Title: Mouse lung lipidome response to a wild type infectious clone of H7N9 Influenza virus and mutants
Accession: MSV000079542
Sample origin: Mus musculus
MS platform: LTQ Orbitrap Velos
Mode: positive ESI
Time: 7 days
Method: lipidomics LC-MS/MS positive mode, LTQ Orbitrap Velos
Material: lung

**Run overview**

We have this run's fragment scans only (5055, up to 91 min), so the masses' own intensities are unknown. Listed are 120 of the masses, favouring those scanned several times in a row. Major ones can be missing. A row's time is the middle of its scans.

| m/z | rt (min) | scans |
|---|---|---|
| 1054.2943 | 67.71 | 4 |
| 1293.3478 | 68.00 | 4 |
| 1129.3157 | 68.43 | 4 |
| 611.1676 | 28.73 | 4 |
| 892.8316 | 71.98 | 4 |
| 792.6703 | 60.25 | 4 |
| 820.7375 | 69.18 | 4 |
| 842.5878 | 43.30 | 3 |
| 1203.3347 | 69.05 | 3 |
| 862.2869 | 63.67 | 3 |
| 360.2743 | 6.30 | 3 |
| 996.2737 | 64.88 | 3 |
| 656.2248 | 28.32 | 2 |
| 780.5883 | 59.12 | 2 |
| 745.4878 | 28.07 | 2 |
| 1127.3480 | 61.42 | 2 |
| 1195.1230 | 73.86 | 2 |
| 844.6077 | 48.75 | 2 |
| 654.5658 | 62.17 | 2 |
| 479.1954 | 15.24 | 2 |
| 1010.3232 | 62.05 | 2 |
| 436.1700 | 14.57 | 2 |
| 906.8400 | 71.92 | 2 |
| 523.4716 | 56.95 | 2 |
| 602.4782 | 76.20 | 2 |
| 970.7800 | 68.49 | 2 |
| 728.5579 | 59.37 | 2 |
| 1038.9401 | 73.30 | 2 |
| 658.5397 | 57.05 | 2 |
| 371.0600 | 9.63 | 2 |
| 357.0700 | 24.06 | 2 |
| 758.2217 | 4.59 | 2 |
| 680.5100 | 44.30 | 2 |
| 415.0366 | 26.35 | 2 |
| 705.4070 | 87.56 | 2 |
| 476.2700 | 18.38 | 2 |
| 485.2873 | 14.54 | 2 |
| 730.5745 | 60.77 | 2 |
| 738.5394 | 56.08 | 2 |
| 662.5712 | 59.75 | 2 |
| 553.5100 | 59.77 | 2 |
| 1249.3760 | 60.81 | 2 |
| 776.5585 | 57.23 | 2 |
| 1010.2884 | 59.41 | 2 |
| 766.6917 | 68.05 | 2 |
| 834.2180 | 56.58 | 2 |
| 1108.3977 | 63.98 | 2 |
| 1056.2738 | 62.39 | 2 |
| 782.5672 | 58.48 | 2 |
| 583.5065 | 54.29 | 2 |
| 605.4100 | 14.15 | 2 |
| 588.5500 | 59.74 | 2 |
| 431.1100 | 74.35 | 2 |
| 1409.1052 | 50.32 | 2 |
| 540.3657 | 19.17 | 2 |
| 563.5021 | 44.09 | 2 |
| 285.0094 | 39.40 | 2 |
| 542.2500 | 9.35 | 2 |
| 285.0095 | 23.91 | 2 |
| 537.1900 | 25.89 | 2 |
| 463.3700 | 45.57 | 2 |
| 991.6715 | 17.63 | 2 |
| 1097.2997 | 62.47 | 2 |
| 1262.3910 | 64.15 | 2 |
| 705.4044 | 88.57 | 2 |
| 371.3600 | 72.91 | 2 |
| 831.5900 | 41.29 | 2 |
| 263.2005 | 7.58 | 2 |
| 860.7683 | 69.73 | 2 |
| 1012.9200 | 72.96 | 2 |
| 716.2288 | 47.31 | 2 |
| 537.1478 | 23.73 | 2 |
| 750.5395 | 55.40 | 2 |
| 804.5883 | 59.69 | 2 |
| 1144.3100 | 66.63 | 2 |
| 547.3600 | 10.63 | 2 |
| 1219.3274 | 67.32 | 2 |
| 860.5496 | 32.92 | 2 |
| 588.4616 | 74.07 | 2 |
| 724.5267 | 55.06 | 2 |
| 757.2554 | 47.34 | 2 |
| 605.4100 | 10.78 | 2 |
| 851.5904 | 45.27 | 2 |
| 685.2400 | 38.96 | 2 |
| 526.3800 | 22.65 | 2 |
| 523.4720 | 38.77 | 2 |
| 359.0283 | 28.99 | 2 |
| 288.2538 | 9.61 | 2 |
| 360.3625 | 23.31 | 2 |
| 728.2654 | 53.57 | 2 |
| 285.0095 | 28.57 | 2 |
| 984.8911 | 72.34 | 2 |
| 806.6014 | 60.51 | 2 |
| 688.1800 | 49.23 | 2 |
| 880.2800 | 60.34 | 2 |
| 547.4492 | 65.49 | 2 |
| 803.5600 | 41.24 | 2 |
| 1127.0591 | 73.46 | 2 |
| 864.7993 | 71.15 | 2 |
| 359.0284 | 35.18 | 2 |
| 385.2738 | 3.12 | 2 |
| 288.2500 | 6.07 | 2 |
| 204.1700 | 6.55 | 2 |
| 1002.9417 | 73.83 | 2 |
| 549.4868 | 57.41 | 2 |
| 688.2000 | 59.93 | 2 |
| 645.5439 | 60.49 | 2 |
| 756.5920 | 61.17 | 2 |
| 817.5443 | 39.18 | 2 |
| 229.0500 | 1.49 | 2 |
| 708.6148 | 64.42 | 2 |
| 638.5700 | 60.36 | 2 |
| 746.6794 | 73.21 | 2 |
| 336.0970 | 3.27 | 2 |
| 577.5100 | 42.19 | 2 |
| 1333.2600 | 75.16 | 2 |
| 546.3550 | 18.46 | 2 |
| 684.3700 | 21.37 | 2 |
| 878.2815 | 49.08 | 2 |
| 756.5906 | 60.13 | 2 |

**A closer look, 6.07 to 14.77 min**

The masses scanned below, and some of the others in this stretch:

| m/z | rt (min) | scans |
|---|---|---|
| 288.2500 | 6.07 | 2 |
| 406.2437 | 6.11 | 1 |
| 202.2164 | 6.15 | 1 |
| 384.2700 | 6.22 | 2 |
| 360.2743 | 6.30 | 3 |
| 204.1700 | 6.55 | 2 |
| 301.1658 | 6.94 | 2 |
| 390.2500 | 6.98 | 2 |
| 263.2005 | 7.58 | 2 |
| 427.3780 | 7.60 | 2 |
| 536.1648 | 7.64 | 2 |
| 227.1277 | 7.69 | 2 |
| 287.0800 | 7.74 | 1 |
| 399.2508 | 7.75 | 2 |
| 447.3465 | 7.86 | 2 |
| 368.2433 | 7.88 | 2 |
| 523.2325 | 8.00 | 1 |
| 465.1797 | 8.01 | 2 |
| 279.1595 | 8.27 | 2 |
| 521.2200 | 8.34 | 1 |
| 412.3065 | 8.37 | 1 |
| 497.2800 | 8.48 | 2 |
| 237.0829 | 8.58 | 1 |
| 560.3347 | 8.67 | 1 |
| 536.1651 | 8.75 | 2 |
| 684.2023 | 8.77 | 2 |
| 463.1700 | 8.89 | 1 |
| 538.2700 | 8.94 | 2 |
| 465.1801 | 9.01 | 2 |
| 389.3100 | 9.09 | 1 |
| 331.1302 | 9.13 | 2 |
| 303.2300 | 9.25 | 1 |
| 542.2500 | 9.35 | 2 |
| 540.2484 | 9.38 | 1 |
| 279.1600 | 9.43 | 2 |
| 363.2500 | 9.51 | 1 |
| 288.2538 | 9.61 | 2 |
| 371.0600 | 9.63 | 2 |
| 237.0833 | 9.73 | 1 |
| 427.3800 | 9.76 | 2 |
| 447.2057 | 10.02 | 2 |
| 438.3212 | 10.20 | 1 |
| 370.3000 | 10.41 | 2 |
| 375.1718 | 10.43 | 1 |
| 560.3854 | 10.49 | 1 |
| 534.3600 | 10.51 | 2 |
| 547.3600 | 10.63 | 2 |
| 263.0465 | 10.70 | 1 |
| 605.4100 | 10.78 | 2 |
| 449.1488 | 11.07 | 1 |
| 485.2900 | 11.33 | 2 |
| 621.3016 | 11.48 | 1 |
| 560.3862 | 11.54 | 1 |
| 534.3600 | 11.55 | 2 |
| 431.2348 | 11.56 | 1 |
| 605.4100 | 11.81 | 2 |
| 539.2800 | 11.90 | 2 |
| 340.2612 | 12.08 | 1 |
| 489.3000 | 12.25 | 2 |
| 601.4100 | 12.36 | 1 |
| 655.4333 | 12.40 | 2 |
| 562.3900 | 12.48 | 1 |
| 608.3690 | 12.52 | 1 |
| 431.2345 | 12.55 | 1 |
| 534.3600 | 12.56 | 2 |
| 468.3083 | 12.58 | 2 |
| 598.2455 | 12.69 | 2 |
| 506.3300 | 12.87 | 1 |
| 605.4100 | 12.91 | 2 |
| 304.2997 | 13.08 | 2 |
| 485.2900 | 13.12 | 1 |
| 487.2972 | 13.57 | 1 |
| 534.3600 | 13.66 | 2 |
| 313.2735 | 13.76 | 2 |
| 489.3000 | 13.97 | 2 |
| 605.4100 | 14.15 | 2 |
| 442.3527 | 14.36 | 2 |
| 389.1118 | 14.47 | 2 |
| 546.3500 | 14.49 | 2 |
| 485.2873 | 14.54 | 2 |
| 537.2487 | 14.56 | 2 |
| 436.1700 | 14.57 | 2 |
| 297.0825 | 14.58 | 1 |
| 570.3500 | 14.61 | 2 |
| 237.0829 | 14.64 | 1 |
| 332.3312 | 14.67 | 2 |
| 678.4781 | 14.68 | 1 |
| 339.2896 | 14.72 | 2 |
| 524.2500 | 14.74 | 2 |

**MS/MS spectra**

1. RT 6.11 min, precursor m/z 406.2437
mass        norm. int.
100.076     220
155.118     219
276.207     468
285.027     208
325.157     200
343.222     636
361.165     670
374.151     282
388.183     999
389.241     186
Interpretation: Small ions: 155.118 C8H15N2O+, 100.076 C5H10NO+. No confident formula. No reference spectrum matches.

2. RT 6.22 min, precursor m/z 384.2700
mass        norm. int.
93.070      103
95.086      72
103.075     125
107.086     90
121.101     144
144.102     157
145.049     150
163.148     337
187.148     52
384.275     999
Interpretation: Small ions: 163.148 C12H19+, 121.101 C9H13+, 107.086 C8H11+, 103.075 C5H11O2+, 95.086 C7H11+, 93.070 C7H9+. No confident formula. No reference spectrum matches.

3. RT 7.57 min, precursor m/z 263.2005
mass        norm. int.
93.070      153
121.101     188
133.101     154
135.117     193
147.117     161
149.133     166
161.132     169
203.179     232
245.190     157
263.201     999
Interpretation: Ion formula C17H27O2+; adduct and structure open. Estimated probability 1.00.
Peak assignments: 93.070: C7H9+; 121.101: C9H13+; 133.101: C10H13+; 135.117: C10H15+; 147.117: C11H15+; 149.133: C11H17+; 161.132: C12H17+; 203.179: C15H23+; 245.190: C17H25O+; 263.201: precursor

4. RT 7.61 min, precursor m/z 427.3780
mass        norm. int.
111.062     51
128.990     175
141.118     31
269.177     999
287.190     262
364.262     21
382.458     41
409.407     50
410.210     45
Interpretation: Ion formula C26H51O4+; adduct and structure open. This scan alone may not settle the call. Much of the strong signal is not assigned to this ion.

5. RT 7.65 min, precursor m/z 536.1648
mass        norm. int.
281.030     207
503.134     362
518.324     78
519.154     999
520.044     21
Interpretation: Likely siloxane background ion. This scan alone may not settle the call. Estimated probability 0.93.

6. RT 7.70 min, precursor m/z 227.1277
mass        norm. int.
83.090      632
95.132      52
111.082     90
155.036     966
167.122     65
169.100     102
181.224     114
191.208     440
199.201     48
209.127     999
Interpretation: Ion formula probably C12H19O4+. This scan alone may not settle the call. Much of the strong signal is not assigned to this ion.

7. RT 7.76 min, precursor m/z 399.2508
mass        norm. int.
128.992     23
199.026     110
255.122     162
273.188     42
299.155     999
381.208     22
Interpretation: Ion formula C18H40O7P+; adduct and structure open. This scan alone may not settle the call. Much of the strong signal is not assigned to this ion.

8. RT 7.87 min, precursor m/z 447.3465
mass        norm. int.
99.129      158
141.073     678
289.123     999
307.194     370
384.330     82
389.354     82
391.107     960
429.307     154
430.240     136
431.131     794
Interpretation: Ion formula probably C28H47O4+. Much of the strong signal is not assigned to this ion.

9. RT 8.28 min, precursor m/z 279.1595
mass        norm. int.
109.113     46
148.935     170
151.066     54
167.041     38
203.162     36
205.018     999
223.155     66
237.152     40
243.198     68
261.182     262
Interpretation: Ion formula probably C16H23O4+. This scan alone may not settle the call. Much of the strong signal is not assigned to this ion.

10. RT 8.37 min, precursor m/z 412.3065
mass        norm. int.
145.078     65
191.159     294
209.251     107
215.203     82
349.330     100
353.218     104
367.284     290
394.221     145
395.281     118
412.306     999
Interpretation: Mass differences fit NH3 to 395.281. No confident formula. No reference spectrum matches.

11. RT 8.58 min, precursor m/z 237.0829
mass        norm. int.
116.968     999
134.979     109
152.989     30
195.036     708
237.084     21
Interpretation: Likely inorganic or metal-containing ion. Estimated probability 0.93.

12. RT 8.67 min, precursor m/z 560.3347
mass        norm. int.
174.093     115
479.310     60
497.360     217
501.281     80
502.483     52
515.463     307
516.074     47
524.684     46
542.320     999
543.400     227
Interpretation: Ion formula probably C28H51NO8P+. This scan alone may not settle the call.

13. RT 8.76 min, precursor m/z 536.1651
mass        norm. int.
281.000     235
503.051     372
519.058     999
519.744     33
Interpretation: Likely siloxane background ion. This scan alone may not settle the call. Estimated probability 0.93.

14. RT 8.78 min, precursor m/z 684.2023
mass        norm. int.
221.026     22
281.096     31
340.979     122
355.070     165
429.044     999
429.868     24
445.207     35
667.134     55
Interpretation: Likely siloxane background ion. This scan alone may not settle the call. Estimated probability 0.93.

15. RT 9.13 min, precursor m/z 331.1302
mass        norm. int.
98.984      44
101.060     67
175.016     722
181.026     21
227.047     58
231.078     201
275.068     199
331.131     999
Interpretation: Ion formula probably C15H24O6P+. Estimated probability 0.50.
Peak assignments: 98.984: H4O4P+; 101.060: C5H9O2+; 175.016: C6H8O4P+; 227.047: C10H12O4P+; 231.078: C10H16O4P+; 275.068: C11H16O6P+; 331.131: precursor
Possible structures for C15H23O6P [M+H]+ (probability): CCCCOP(=O)(OCC1(CO)COC1)Oc1ccccc1 (in silico) 0.15; none of these 0.85

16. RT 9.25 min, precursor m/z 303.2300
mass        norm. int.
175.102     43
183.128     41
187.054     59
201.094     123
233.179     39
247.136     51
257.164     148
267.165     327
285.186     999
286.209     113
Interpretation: Ion formula probably C20H31O2+. This scan alone may not settle the call. Much of the strong signal is not assigned to this ion.

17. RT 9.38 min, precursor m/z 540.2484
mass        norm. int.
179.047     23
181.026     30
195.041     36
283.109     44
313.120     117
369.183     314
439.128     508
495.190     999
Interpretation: Mass differences fit C2H7N to 495.190. Tentative formulas, best first: C23H44NO9P2+, score 0.39; C28H40NNaO6P+, score 0.11. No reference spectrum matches.

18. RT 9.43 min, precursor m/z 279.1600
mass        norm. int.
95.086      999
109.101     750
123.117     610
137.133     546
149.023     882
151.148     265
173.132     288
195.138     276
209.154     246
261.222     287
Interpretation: C16H23O4+; most likely C16H22O4 as [M+H]+. No structure assigned. Estimated probability 0.95.
Peak assignments: 95.086: C7H11+; 109.101: C8H13+; 123.117: C9H15+; 137.133: C10H17+; 149.023: C8H5O3+; 151.148: C11H19+; 173.132: C13H17+; 195.138: C12H19O2+; 209.154: C13H21O2+

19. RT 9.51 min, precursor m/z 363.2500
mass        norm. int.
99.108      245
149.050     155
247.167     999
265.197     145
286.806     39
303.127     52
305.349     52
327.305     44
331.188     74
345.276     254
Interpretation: Ion formula probably C20H36NaO4+. Estimated probability 0.54.
Peak assignments: 247.167: C14H24NaO2+

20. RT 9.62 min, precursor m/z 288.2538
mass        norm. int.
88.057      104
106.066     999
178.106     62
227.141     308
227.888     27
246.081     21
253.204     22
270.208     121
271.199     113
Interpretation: Ion formula C16H34NO3+; adduct and structure open. This scan alone may not settle the call.

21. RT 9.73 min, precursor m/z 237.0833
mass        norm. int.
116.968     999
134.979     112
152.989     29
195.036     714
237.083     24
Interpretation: Likely inorganic or metal-containing ion. Estimated probability 0.93.

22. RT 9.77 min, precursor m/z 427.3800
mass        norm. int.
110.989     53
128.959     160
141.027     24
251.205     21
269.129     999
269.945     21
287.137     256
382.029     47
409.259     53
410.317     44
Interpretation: Ion formula C26H51O4+; adduct and structure open. This scan alone may not settle the call. Much of the strong signal is not assigned to this ion.

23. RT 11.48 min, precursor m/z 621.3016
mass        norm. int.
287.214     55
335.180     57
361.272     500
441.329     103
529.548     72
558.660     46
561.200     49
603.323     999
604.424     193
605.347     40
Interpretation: Ion formula probably C29H50O12P+. Much of the strong signal is not assigned to this ion.

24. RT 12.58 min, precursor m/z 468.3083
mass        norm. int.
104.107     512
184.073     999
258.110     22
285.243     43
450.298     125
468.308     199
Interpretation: lysophosphatidylcholine; LPC 14:0; C22H46NO7P; [M+H]+.
Peak assignments: 104.107: C5H14NO+; 184.073: C5H15NO4P+; 285.243: C17H33O3+; 450.298: C22H45NO6P+; 468.308: precursor

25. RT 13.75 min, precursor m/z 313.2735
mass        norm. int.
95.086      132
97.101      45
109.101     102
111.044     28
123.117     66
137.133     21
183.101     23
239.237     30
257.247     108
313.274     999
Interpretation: Probably MG 16:0, C19H38O4, as [M+H-H2O]+. Estimated probability 0.72.
Peak assignments: 95.086: C7H11+; 97.101: C7H13+; 109.101: C8H13+; 111.044: C6H7O2+; 123.117: C9H15+; 137.133: C10H17+; 239.237: C16H31O+; 257.247: C16H33O2+; 313.274: precursor

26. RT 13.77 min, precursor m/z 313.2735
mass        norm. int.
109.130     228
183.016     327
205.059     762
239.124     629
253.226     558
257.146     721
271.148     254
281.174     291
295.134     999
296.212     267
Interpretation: Ion formula probably C19H37O3+. Much of the strong signal is not assigned to this ion.

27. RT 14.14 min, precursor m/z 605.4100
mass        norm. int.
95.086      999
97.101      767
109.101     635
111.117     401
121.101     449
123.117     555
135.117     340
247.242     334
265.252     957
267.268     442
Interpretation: Small ions: 135.117 C10H15+, 123.117 C9H15+, 121.101 C9H13+, 111.117 C8H15+, 109.101 C8H13+, 97.101 C7H13+, 95.086 C7H11+. No confident formula. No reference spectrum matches.

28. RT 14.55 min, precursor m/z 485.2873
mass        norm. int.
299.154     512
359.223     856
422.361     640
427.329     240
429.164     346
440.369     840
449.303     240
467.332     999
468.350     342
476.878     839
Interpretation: Ion formula probably C27H42NaO6+. This scan alone may not settle the call. Much of the strong signal is not assigned to this ion.

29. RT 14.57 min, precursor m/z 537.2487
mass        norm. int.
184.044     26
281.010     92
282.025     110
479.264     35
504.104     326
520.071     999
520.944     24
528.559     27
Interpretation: Likely siloxane background ion. This scan alone may not settle the call. Estimated probability 0.93.

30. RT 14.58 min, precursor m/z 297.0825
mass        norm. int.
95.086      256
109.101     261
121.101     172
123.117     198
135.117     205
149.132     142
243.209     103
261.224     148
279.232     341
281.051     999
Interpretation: Likely siloxane background ion. Estimated probability 0.95.

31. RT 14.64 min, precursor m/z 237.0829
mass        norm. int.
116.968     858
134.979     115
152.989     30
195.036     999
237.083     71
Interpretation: Likely inorganic or metal-containing ion. Estimated probability 0.93.

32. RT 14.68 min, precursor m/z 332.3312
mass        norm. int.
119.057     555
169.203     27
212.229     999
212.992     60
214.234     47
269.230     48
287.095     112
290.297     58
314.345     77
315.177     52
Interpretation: Ion formula C23H42N+; adduct and structure open. This scan alone may not settle the call. Much of the strong signal is not assigned to this ion.

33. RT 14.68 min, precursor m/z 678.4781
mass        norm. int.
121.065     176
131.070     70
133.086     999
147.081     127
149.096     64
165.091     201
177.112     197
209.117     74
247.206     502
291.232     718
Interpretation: Tentatively CCCCCCCCCc1ccc(OCCOCCOCCOCCOCCOCCOCCOCCOCCOCCO)cc1 or a related isomer (C35H64O11, [M+NH4]+). Estimated probability 0.53.
Peak assignments: 121.065: C8H9O+; 131.070: C6H11O3+; 133.086: C6H13O3+; 147.081: C10H11O+; 149.096: C10H13O+; 165.091: C10H13O2+; 177.112: C8H17O4+; 209.117: C12H17O3+; 247.206: C17H27O+; 291.232: C19H31O2+
Possible structures for C35H64O11 [M+NH4]+ (probability): CCCCCCCCCc1ccc(OCCOCCOCCOCCOCCOCCOCCOCCOCCOCCO)cc1 0.18; CC(C)CC(C)CC(C)c1ccc(OCCOCCOCCOCCOCCOCCOCCOCCOCCOCCO)cc1 0.06; CCC(C)CCC(CC)c1ccc(OCCOCCOCCOCCOCCOCCOCCOCCOCCOCCO)cc1 0.06; CCCCCCC(C)(C)c1ccc(OCCOCCOCCOCCOCCOCCOCCOCCOCCOCCO)cc1 0.04; CC(C)CCCCCCc1ccc(OCCOCCOCCOCCOCCOCCOCCOCCOCCOCCO)cc1 0.03; none of these 0.63

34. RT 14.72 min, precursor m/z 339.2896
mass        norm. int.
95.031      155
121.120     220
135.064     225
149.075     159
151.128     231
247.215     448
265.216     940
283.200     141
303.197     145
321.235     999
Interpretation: Ion formula C21H39O3+; adduct and structure open. This scan alone may not settle the call. Much of the strong signal is not assigned to this ion.

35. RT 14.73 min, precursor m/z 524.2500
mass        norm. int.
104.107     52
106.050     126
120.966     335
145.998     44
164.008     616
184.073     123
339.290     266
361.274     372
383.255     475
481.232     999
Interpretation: Small ions: 106.050 C3H8NO3+, 104.107 C5H14NO+. No confident formula. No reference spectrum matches.

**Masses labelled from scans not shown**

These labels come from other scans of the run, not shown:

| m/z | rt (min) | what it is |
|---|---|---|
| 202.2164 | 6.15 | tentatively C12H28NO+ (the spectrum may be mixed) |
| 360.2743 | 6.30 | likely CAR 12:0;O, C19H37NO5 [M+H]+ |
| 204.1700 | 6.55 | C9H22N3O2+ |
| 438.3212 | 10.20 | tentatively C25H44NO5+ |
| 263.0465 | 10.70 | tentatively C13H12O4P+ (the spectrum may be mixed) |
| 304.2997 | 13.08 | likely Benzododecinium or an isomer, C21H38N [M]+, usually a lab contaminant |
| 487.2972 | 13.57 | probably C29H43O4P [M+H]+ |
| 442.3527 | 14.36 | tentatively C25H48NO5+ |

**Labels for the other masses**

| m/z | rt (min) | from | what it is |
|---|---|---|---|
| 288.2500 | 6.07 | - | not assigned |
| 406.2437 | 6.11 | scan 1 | not assigned |
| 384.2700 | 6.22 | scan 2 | not assigned |
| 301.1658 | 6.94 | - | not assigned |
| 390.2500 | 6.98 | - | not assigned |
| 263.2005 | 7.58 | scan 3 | C17H27O2+ |
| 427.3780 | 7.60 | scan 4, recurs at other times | probably C26H51O4+ (the spectrum may be mixed) (perhaps background, or a peak's tail) |
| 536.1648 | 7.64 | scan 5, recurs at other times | probably a siloxane background ion (perhaps background, or a peak's tail) |
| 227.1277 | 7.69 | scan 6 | tentatively C12H19O4+ (the spectrum may be mixed) |
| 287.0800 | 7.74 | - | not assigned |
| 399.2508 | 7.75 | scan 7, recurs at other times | probably C18H40O7P+ (the spectrum may be mixed) (perhaps background, or a peak's tail) |
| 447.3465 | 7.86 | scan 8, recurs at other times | tentatively C28H47O4+ (the spectrum may be mixed) (perhaps background, or a peak's tail) |
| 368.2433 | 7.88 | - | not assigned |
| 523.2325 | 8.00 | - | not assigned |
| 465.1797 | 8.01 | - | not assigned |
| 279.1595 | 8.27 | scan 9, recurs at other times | tentatively C16H23O4+ (the spectrum may be mixed) (perhaps background, or a peak's tail) |
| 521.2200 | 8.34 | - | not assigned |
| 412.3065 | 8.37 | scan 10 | not assigned |
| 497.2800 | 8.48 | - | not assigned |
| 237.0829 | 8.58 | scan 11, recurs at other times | probably an inorganic or metal-containing ion (perhaps background, or a peak's tail) |
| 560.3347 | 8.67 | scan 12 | tentatively C28H51NO8P+ |
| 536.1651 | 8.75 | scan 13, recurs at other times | probably a siloxane background ion (perhaps background, or a peak's tail) |
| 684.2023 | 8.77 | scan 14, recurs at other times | probably a siloxane background ion (perhaps background, or a peak's tail) |
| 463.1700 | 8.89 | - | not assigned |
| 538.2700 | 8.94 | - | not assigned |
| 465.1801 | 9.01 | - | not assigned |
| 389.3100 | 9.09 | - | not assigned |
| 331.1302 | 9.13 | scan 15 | tentatively C15H24O6P+ |
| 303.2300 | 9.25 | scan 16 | tentatively C20H31O2+ (the spectrum may be mixed) |
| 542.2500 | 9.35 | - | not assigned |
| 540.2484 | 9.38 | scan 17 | not assigned |
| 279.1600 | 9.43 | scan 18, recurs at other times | probably C16H22O4 [M+H]+ (perhaps background, or a peak's tail) |
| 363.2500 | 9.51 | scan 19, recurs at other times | tentatively C20H36NaO4+ (perhaps background, or a peak's tail) |
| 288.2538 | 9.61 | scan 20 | probably C16H34NO3+ |
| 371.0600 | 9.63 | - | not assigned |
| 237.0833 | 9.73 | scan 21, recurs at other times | probably an inorganic or metal-containing ion (perhaps background, or a peak's tail) |
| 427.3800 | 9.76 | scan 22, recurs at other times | probably C26H51O4+ (the spectrum may be mixed) (perhaps background, or a peak's tail) |
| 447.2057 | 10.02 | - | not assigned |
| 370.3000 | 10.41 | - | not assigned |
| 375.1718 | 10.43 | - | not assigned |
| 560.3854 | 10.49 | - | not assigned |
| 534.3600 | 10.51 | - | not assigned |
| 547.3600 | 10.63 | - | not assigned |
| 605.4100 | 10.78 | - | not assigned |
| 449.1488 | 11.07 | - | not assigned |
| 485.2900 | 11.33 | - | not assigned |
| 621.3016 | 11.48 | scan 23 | tentatively C29H50O12P+ (the spectrum may be mixed) |
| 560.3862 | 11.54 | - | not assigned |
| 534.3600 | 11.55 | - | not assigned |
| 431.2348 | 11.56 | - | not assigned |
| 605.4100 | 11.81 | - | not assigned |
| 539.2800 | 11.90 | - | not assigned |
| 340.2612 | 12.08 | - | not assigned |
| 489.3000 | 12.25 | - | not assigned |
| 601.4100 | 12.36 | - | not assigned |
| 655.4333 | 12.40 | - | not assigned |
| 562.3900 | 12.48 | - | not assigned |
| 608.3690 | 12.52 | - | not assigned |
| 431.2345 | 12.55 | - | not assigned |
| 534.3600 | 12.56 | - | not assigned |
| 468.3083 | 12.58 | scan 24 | LPC 14:0, C22H46NO7P [M+H]+ |
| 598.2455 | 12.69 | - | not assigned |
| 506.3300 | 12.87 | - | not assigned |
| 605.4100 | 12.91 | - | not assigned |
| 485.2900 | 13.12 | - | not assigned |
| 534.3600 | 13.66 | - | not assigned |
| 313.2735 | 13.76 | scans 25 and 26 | likely MG 16:0, C19H38O4 [M+H-H2O]+ |
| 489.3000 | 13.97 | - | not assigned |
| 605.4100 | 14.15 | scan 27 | not assigned |
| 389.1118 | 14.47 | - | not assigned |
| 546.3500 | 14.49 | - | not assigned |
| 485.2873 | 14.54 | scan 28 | tentatively C27H42NaO6+ (the spectrum may be mixed) |
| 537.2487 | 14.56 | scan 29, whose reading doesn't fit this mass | not assigned |
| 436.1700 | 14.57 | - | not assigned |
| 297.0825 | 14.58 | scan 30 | probably a siloxane background ion |
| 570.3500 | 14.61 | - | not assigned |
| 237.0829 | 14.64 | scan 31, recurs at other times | probably an inorganic or metal-containing ion (perhaps background, or a peak's tail) |
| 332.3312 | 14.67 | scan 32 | probably C23H42N+ (the spectrum may be mixed) |
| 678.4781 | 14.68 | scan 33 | tentatively CCCCCCCCCc1ccc(OCCOCCOCCOCCOCCOCCOCCOCCOCCOCCO)cc1 or an isomer, C35H64O11 [M+NH4]+, usually a lab contaminant |
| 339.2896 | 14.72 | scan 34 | probably C21H39O3+ (the spectrum may be mixed) |
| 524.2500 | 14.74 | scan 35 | not assigned |